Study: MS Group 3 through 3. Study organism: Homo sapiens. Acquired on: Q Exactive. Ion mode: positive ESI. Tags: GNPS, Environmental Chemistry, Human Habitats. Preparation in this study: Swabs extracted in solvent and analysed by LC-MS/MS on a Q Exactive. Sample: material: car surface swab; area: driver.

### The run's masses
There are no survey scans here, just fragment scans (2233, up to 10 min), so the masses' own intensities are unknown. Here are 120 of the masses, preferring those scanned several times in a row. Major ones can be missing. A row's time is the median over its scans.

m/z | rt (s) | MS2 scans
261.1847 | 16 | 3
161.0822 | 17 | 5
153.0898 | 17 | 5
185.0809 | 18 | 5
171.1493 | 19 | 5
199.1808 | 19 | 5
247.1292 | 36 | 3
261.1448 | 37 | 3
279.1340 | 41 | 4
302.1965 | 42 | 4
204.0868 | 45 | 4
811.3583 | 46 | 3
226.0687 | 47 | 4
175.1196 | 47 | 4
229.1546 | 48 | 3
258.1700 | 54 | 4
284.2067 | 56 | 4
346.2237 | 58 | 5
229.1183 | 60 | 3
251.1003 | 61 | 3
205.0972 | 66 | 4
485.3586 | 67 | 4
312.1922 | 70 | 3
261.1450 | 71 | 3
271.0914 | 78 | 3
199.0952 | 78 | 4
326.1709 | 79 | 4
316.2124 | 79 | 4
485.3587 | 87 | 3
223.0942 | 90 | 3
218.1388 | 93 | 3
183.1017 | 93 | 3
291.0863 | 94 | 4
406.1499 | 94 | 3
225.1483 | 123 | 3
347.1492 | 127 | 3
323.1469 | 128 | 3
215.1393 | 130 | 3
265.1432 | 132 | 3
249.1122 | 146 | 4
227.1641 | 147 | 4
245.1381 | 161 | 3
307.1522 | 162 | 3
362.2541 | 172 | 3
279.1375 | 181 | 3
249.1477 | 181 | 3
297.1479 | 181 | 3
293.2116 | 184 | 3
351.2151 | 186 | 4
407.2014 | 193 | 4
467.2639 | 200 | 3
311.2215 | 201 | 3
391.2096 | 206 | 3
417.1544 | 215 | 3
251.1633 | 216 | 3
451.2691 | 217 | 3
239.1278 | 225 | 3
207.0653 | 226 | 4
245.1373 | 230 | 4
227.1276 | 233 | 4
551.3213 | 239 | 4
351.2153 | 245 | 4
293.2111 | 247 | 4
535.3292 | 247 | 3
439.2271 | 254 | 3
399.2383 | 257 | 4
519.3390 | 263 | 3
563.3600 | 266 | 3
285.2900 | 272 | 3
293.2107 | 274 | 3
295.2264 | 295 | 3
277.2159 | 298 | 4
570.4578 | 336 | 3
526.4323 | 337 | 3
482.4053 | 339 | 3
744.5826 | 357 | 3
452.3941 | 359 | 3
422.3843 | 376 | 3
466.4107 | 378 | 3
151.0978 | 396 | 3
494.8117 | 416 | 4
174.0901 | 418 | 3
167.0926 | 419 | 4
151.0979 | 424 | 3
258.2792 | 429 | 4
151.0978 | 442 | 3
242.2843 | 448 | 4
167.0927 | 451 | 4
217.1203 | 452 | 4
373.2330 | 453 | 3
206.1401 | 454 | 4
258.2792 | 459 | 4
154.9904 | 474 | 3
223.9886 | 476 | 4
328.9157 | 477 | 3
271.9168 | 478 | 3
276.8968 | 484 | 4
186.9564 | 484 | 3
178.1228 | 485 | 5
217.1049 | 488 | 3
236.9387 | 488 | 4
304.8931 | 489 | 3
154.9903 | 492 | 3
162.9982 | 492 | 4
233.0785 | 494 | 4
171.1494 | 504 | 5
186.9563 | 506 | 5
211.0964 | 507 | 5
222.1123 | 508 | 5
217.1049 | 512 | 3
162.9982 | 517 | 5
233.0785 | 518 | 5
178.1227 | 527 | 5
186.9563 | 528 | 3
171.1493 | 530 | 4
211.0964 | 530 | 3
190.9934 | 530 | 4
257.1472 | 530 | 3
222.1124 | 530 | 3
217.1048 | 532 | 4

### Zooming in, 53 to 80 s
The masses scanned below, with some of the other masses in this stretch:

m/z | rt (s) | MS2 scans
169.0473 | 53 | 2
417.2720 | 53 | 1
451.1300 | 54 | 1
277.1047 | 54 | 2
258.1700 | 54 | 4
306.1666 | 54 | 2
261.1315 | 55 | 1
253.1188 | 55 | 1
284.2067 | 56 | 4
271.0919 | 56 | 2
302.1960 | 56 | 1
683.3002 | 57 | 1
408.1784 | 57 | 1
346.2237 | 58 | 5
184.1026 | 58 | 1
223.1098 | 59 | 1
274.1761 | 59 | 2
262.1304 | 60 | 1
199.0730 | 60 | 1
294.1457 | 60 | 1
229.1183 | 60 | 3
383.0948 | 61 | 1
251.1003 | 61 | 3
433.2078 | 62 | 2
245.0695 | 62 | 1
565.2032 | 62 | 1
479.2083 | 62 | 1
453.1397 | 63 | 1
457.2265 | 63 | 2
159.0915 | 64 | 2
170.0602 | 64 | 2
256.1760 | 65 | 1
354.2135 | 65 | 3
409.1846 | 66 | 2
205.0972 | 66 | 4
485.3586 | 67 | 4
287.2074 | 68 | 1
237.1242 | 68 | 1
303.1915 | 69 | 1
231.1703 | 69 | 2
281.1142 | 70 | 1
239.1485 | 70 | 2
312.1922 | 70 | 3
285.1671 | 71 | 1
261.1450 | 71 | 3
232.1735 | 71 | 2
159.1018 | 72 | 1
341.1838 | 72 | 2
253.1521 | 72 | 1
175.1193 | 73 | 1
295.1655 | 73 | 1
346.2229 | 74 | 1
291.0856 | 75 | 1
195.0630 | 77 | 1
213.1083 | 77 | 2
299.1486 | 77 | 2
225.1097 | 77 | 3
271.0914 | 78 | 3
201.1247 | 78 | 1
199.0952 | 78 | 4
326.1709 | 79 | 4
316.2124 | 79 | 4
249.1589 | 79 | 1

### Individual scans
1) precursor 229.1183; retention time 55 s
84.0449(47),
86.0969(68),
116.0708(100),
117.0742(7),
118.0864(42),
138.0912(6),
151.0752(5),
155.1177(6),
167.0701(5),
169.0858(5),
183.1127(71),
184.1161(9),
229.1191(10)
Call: Tentative: Pyroglutamylvaline (C10H16N2O4, [M+H]+), CC(C)C(NC(=O)C1CCC(=O)N1)C(=O)O, or a close isomer.

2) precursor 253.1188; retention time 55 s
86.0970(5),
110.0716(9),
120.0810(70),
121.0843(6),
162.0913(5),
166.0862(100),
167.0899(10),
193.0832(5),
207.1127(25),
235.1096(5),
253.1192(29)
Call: Assigned ions: 166.0862 C9H12NO2+, 120.0810 C8H10N+. Formula C12H16N2O4, ion [M+H]+. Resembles Ser-phe (NC(CO)C(=O)NC(Cc1ccccc1)C(=O)O) but not peak for peak; possibly an isomer. Compound class: Carboxylic acids and derivatives.

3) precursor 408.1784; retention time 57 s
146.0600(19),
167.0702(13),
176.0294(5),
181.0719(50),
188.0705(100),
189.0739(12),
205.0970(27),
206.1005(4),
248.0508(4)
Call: Fragments: 188.0705 C11H10NO2+, 181.0719 C7H9N4O2+. Formula C17H22FN7O4 ([M+H]+), rings plus double bonds: 10. No structure assigned.

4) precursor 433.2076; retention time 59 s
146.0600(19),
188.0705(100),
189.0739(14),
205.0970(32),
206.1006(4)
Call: Assigned ions: 205.0970 C11H13N2O2+, 188.0705 C11H10NO2+, 146.0600 C9H8NO+. Likely formula C21H28N4O6 ([M+H]+, ion C21H29N4O6+).

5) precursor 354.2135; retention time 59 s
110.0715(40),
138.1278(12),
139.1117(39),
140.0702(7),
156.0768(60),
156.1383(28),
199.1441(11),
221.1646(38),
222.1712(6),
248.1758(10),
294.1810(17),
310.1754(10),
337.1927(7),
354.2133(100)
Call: Mass differences fit C5H8O4 to 222.1712. Assigned product ions: 294.1810 C15H24N3O3+, 221.1646 C13H21N2O+, 156.1383 C9H18NO+, 156.0768 C6H10N3O2+, 139.1117 C9H15O+, 110.0715 C5H8N3+. Best ion formula, uncertain: C16H28N5O4+.

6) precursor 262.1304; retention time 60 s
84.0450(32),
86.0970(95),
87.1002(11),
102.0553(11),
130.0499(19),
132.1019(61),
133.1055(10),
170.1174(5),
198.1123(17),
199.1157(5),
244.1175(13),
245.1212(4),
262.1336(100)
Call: Assigned ions: 132.1019 C6H14NO2+, 86.0970 C5H12N+. Likely formula C11H19NO6 ([M+H]+, ion C11H20NO6+). Class: Carboxylic acids and derivatives.

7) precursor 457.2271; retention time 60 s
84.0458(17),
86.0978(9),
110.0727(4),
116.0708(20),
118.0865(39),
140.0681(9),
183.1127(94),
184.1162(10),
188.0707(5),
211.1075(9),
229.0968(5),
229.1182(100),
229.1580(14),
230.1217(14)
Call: Fragment formulas: 229.1580 C16H21O+, 229.1182 C10H17N2O4+, 211.1075 C10H15N2O3+, 183.1127 C9H15N2O2+, 118.0865 C5H12NO2+, 116.0708 C5H10NO2+. Best ion formula, uncertain: C20H33N4O8+. Class: Carboxylic acids and derivatives.

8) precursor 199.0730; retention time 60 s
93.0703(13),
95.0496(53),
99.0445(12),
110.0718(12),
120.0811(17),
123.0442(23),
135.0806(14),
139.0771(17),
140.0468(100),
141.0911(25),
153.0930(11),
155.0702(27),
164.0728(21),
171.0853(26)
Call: Small ions: 135.0806 C9H11O+, 123.0442 C7H7O2+, 120.0811 C8H10N+, 95.0496 C6H7O+, 93.0703 C7H9+.

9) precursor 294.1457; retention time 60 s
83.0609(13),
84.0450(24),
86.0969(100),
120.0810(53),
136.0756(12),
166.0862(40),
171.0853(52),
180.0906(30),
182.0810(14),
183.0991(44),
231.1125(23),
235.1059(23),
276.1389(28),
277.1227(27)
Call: Fragments: 166.0862 C9H12NO2+, 120.0810 C8H10N+, 86.0969 C5H12N+, 84.0450 C4H6NO+. Tentatively Gln-Phe, NC(=O)CCC(N)C(=O)NC(Cc1ccccc1)C(=O)O or a related isomer (C14H19N3O4, [M+H]+).
Candidates for C14H19N3O4 [M+H]+, with the chance of each: Gln-Phe, NC(=O)CCC(N)C(=O)NC(Cc1ccccc1)C(=O)O (0.38) | other (0.62)

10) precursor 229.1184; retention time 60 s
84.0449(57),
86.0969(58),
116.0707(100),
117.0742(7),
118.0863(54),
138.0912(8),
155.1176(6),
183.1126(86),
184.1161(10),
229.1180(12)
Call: Assigned product ions: 183.1126 C9H15N2O2+, 116.0707 C5H10NO2+. [M+H]+ of C10H16N2O4. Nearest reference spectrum Pyroglutamylvaline, CC(C)C(NC(=O)C1CCC(=O)N1)C(=O)O; the fit is partial, so an isomer is as likely.

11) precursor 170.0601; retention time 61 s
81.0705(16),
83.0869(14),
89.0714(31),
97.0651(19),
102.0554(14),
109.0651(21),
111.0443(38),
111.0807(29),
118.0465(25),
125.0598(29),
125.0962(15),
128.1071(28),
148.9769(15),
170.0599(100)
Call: The ion is C11H8NO+. This ion alone may not settle the call. Some main peaks are unassigned, so the spectrum may be mixed.

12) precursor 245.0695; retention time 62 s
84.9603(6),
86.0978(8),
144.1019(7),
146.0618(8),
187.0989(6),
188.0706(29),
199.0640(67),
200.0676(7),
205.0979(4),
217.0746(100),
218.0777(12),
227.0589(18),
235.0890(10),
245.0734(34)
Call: Likely metal adduct ion.

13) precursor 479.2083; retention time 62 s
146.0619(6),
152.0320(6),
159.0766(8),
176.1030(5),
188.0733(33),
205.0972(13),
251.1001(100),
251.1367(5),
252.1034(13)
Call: Peaks explained: 205.0972 C11H13N2O2+, 159.0766 C6H11N2O3+, 152.0320 C5H7NNaO3+. Best ion formula, uncertain: C20H32N4NaO8+.

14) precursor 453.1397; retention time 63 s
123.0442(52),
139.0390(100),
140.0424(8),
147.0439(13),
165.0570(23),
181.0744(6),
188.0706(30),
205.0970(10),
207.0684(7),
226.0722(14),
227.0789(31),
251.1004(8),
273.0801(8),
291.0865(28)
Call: Mass differences fit C6H10O5 to 291.0865. Likely formula C21H24O11 ([M+H]+, ion C21H25O11+). Class: Flavonoids. This scan alone may not settle the call.
Candidates for C21H24O11 [M+H]+, with the chance of each: Catechin-5-O-glucoside, OCC1OC(Oc2cc(O)cc3c2CC(O)C(c2ccc(O)c(O)c2)O3)C(O)C(O)C1O (0.16) | Catechin 7-O-glucopyranoside, OCC1OC(Oc2cc(O)c3c(c2)OC(c2ccc(O)c(O)c2)C(O)C3)C(O)C(O)C1O (0.15) | Catechin 3-O-glucose, OCC1OC(OC2Cc3c(O)cc(O)cc3OC2c2ccc(O)c(O)c2)C(O)C(O)C1O (0.06) | OCC1OC(CO)(OC2Cc3c(O)cc(O)cc3OC2c2ccc(O)c(O)c2)C(O)C1O (0.04) | Catechin 3'-glucoside, OCC1OC(Oc2cc(C3Oc4cc(O)cc(O)c4CC3O)ccc2O)C(O)C(O)C1O (0.04) | other (0.55)

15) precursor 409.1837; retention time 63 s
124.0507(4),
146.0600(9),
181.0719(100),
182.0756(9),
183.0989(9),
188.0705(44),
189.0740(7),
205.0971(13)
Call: No confident match or formula.

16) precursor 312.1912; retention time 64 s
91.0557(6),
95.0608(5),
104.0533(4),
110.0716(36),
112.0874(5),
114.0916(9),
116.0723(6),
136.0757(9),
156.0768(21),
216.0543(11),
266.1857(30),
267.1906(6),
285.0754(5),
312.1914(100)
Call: Mass differences fit CH2O2 to 266.1857. Assigned product ions: 266.1857 C14H24N3O2+, 156.0768 C6H10N3O2+, 110.0716 C5H8N3+. Likely formula C15H25N3O4 ([M+H]+, ion C15H26N3O4+). Class: Carboxylic acids and derivatives.

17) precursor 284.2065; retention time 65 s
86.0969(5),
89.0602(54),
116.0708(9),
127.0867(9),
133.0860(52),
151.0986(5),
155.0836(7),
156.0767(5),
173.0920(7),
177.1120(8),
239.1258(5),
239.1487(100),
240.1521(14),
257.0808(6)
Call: Mass differences fit C2H7N to 239.1487. Peaks explained: 239.1487 C10H23O6+, 133.0860 C6H13O3+, 89.0602 C4H9O2+. Tentatively 3,6,9,12,15-Pentaoxaheptadecan-1-ol, CCOCCOCCOCCOCCOCCO (C12H26O6, [M+NH4]+). Class: Organooxygen compounds.
Candidates for C12H26O6 [M+NH4]+, with the chance of each: 3,6,9,12,15-Pentaoxaheptadecan-1-ol, CCOCCOCCOCCOCCOCCO (0.52) | other (0.48)

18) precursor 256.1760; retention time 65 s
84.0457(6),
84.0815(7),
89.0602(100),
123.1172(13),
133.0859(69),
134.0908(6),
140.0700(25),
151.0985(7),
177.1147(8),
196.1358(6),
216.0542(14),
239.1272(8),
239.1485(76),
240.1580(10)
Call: Peaks explained: 239.1485 C10H23O6+, 89.0602 C4H9O2+. The ion is C10H26NO6+. Class: Organooxygen compounds.

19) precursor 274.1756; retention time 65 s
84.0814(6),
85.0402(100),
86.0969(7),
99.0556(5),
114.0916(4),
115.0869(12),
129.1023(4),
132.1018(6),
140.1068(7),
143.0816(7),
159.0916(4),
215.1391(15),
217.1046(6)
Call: Small ions: 143.0816 C6H11N2O2+, 115.0869 C5H11N2O+, 86.0969 C5H12N+, 85.0402 C3H5N2O+, 84.0814 C5H10N+. Tentative formulas, best first: C12H24N3O4+, score 0.32.

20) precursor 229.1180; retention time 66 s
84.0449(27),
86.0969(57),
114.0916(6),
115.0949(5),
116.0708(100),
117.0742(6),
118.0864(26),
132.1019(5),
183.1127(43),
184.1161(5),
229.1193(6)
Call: Peaks explained: 183.1127 C9H15N2O2+, 116.0708 C5H10NO2+, 86.0969 C5H12N+. The ion is C10H17N2O4+. Class: Carboxylic acids and derivatives.

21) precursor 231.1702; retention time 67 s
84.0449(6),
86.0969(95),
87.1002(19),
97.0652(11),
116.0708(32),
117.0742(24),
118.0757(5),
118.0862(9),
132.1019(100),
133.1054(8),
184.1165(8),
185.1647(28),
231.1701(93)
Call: Fragment formulas: 185.1647 C10H21N2O+, 132.1019 C6H14NO2+, 118.0862 C5H12NO2+, 116.0708 C5H10NO2+, 97.0652 C6H9O+, 86.0969 C5H12N+. Likely formula C11H22N2O3 ([M+H]+, ion C11H23N2O3+). Class: Carboxylic acids and derivatives.
Candidates for C11H22N2O3 [M+H]+, with the chance of each: Valylleucine, CC(C)CC(NC(=O)C(N)C(C)C)C(=O)O (0.07) | ValylIsoleucine, CCC(C)C(NC(=O)C(N)C(C)C)C(=O)O (0.07) | Leucylvaline, CC(C)CC(N)C(=O)NC(C(=O)O)C(C)C (0.05) | CCCCNCC(=O)NC(C(=O)O)C(C)C (0.03) | 2-(5-aminopentanoylamino)-4-methylpentanoic acid, CC(C)CC(NC(=O)CCCCN)C(=O)O (0.03) | other (0.75)

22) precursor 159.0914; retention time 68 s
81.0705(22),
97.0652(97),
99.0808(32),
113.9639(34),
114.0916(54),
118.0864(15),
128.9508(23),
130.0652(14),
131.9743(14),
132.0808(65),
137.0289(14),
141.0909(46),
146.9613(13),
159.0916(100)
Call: Mass differences fit HCN to 132.0808. Best ion formula, uncertain: C10H11N2+. This scan alone may not settle the call. Some main peaks are unassigned, so the spectrum may be mixed.

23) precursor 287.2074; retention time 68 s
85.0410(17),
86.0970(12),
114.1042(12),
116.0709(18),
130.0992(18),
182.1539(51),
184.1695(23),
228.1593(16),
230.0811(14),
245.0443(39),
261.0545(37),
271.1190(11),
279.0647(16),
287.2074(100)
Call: Small ions: 116.0709 C5H10NO2+, 86.0970 C5H12N+.

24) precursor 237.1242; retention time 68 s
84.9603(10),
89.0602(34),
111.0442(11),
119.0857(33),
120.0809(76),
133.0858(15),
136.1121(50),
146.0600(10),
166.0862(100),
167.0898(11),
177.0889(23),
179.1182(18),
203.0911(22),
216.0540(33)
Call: Mass differences fit C3H9NO2 to 146.0600. Peaks explained: 179.1182 C10H15N2O+, 166.0862 C9H12NO2+, 136.1121 C9H14N+, 120.0809 C8H10N+, 119.0857 C9H11+, 111.0442 C6H7O2+. Tentatively Ala-phe, CC(N)C(=O)NC(Cc1ccccc1)C(=O)O or a related isomer (C12H16N2O3, [M+H]+). Class: Carboxylic acids and derivatives.
Candidates for C12H16N2O3 [M+H]+, with the chance of each: Ala-phe, CC(N)C(=O)NC(Cc1ccccc1)C(=O)O (0.32) | beta-Ala-Phe, NCCC(=O)NC(Cc1ccccc1)C(=O)O (0.24) | other (0.44)

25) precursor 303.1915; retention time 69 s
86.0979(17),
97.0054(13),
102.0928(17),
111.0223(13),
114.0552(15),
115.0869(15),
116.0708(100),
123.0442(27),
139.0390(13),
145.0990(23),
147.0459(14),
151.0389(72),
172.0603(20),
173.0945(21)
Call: Likely formula C14H26N2O5 ([M+H]+, ion C14H27N2O5+). Class: Carboxylic acids and derivatives. This scan alone may not settle the call.
Candidates for C14H26N2O5 [M+H]+, with the chance of each: 9-[[(1S)-4-amino-1-carboxybutyl]amino]-9-oxononanoic acid, NCCCC(NC(=O)CCCCCCCC(=O)O)C(=O)O (0.26) | other (0.74)

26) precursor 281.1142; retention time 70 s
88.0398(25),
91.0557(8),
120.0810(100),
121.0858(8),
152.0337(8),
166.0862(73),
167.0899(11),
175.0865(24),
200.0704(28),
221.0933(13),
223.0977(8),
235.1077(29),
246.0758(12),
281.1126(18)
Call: Level 2: Asp-Phe | C13H16N2O5 | [M+H]+ | NC(CC(=O)O)C(=O)NC(Cc1ccccc1)C(=O)O

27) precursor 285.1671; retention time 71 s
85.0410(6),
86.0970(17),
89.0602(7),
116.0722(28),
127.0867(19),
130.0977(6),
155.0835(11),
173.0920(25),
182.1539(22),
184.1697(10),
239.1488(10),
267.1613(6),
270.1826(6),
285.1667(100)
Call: Small ions: 127.0867 C6H11N2O+, 89.0602 C4H9O2+, 86.0970 C5H12N+.

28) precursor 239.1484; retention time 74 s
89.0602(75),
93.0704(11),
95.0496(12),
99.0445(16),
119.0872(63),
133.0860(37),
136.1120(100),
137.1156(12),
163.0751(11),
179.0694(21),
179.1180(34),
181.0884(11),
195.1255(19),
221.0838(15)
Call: The ion is C10H23O6+. This scan alone may not settle the call. Some main peaks are unassigned, so the spectrum may be mixed.

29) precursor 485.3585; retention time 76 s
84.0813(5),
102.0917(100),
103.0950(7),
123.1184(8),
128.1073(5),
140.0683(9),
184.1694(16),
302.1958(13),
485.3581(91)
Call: Likely CC1(C)CC(OC(=O)CCC(=O)OC2CC(C)(C)N(CCO)C(C)(C)C2)CC(C)(C)N1CCO (C26H48N2O6, [M+H]+). Class: Piperidines.
Candidates for C26H48N2O6 [M+H]+, with the chance of each: CC1(C)CC(OC(=O)CCC(=O)OC2CC(C)(C)N(CCO)C(C)(C)C2)CC(C)(C)N1CCO (0.72) | CCON1C(C)(C)CC(OC(=O)CCC(=O)OC2CC(C)(C)N(OCC)C(C)(C)C2)CC1(C)C (0.04) | other (0.24)

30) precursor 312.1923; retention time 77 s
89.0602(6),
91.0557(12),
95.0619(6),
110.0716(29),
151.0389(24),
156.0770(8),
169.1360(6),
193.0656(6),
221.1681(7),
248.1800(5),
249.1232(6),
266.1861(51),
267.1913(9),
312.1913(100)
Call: Mass differences fit CH2O2 to 266.1861. Likely formula C15H25N3O4 ([M+H]+, ion C15H26N3O4+). Class: Carboxylic acids and derivatives. This scan alone may not settle the call.
Candidates for C15H25N3O4 [M+H]+, with the chance of each: CCCCCC1OC(O)CC1n1cnc(CC(N)C(=O)O)c1 (0.07) | O=C(CCCCCCCCO)NC(Cc1cnc[nH]1)C(=O)O (in silico) (0.05) | other (0.88)

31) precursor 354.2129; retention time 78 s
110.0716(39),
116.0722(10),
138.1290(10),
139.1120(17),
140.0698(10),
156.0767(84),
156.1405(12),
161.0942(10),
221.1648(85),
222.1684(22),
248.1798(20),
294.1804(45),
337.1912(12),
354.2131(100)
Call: Assigned ions: 221.1648 C13H21N2O+, 156.0767 C6H10N3O2+. Best ion formula, uncertain: C16H28N5O4+.

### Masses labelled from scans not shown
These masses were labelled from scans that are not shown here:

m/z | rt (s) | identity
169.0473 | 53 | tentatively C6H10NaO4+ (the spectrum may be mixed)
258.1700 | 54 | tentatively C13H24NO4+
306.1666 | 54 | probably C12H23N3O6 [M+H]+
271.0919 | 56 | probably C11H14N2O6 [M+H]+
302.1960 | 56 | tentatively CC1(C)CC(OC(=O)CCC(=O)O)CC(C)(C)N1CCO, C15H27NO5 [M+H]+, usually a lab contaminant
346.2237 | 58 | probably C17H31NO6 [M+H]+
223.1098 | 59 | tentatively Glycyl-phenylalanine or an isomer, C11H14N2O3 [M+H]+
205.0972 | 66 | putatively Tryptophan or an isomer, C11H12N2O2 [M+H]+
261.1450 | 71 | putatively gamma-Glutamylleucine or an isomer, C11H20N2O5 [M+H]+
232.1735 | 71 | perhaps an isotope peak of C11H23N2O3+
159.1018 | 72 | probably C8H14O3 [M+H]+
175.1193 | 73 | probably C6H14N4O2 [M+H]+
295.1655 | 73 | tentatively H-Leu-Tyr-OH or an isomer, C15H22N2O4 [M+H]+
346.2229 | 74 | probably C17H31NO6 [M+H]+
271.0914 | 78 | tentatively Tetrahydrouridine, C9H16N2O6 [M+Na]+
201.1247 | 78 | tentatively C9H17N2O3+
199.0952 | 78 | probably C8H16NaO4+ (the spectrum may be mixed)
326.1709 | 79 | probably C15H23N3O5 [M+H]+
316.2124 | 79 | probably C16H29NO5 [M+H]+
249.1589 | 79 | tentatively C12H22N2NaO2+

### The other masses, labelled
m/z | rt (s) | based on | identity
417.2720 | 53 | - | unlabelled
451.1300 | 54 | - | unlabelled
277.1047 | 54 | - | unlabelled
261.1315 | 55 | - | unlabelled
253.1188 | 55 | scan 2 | tentatively Ser-phe or an isomer, C12H16N2O4 [M+H]+
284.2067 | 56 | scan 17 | tentatively 3,6,9,12,15-Pentaoxaheptadecan-1-ol, C12H26O6 [M+NH4]+, usually a lab contaminant
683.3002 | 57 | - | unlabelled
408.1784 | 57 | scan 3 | probably C17H22FN7O4 [M+H]+
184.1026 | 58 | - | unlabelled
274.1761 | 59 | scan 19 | unlabelled
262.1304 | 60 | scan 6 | probably C11H19NO6 [M+H]+
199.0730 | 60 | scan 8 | unlabelled
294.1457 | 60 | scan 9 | tentatively Gln-Phe or an isomer, C14H19N3O4 [M+H]+
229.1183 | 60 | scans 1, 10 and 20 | tentatively Pyroglutamylvaline or an isomer, C10H16N2O4 [M+H]+
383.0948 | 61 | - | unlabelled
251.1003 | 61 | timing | probably [M+Na]+ of the molecule that gives 229.1183 (tentatively Pyroglutamylvaline or an isomer)
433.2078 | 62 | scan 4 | probably C21H28N4O6 [M+H]+
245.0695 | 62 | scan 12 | probably a metal adduct ion
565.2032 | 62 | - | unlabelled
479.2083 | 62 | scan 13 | tentatively C20H32N4NaO8+
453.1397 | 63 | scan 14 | probably C21H24O11 [M+H]+
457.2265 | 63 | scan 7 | tentatively C20H33N4O8+
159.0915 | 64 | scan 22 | tentatively C10H11N2+ (the spectrum may be mixed)
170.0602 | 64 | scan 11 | probably C11H8NO+ (the spectrum may be mixed)
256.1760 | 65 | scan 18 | C10H26NO6+
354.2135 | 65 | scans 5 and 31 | tentatively C16H28N5O4+
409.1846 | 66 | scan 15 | unlabelled
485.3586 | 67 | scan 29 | likely CC1(C)CC(OC(=O)CCC(=O)OC2CC(C)(C)N(CCO)C(C)(C)C2)CC(C)(C)N1CCO, C26H48N2O6 [M+H]+, usually a lab contaminant
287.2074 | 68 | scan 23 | unlabelled
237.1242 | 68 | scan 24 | tentatively Ala-phe or an isomer, C12H16N2O3 [M+H]+
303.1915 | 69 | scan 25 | probably C14H26N2O5 [M+H]+
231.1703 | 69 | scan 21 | probably C11H22N2O3 [M+H]+
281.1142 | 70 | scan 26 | putatively Asp-Phe, C13H16N2O5 [M+H]+
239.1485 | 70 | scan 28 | probably C10H23O6+ (the spectrum may be mixed)
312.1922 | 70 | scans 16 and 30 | probably C15H25N3O4 [M+H]+
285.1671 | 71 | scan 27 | unlabelled
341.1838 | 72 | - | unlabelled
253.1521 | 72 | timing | probably [M+Na]+ of the molecule that gives 231.1703 (C11H22N2O3)
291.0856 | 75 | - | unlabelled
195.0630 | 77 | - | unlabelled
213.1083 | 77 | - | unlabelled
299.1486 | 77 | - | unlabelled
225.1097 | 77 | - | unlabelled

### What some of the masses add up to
- At 60 s, 2 masses probably come from one molecule, tentatively Pyroglutamylvaline or an isomer (C10H16N2O4): 229.1183 [M+H]+ and 251.1003 [M+Na]+.
- At 69 s, 2 masses probably come from one molecule, C11H22N2O3: 231.1703 [M+H]+ and 253.1521 [M+Na]+.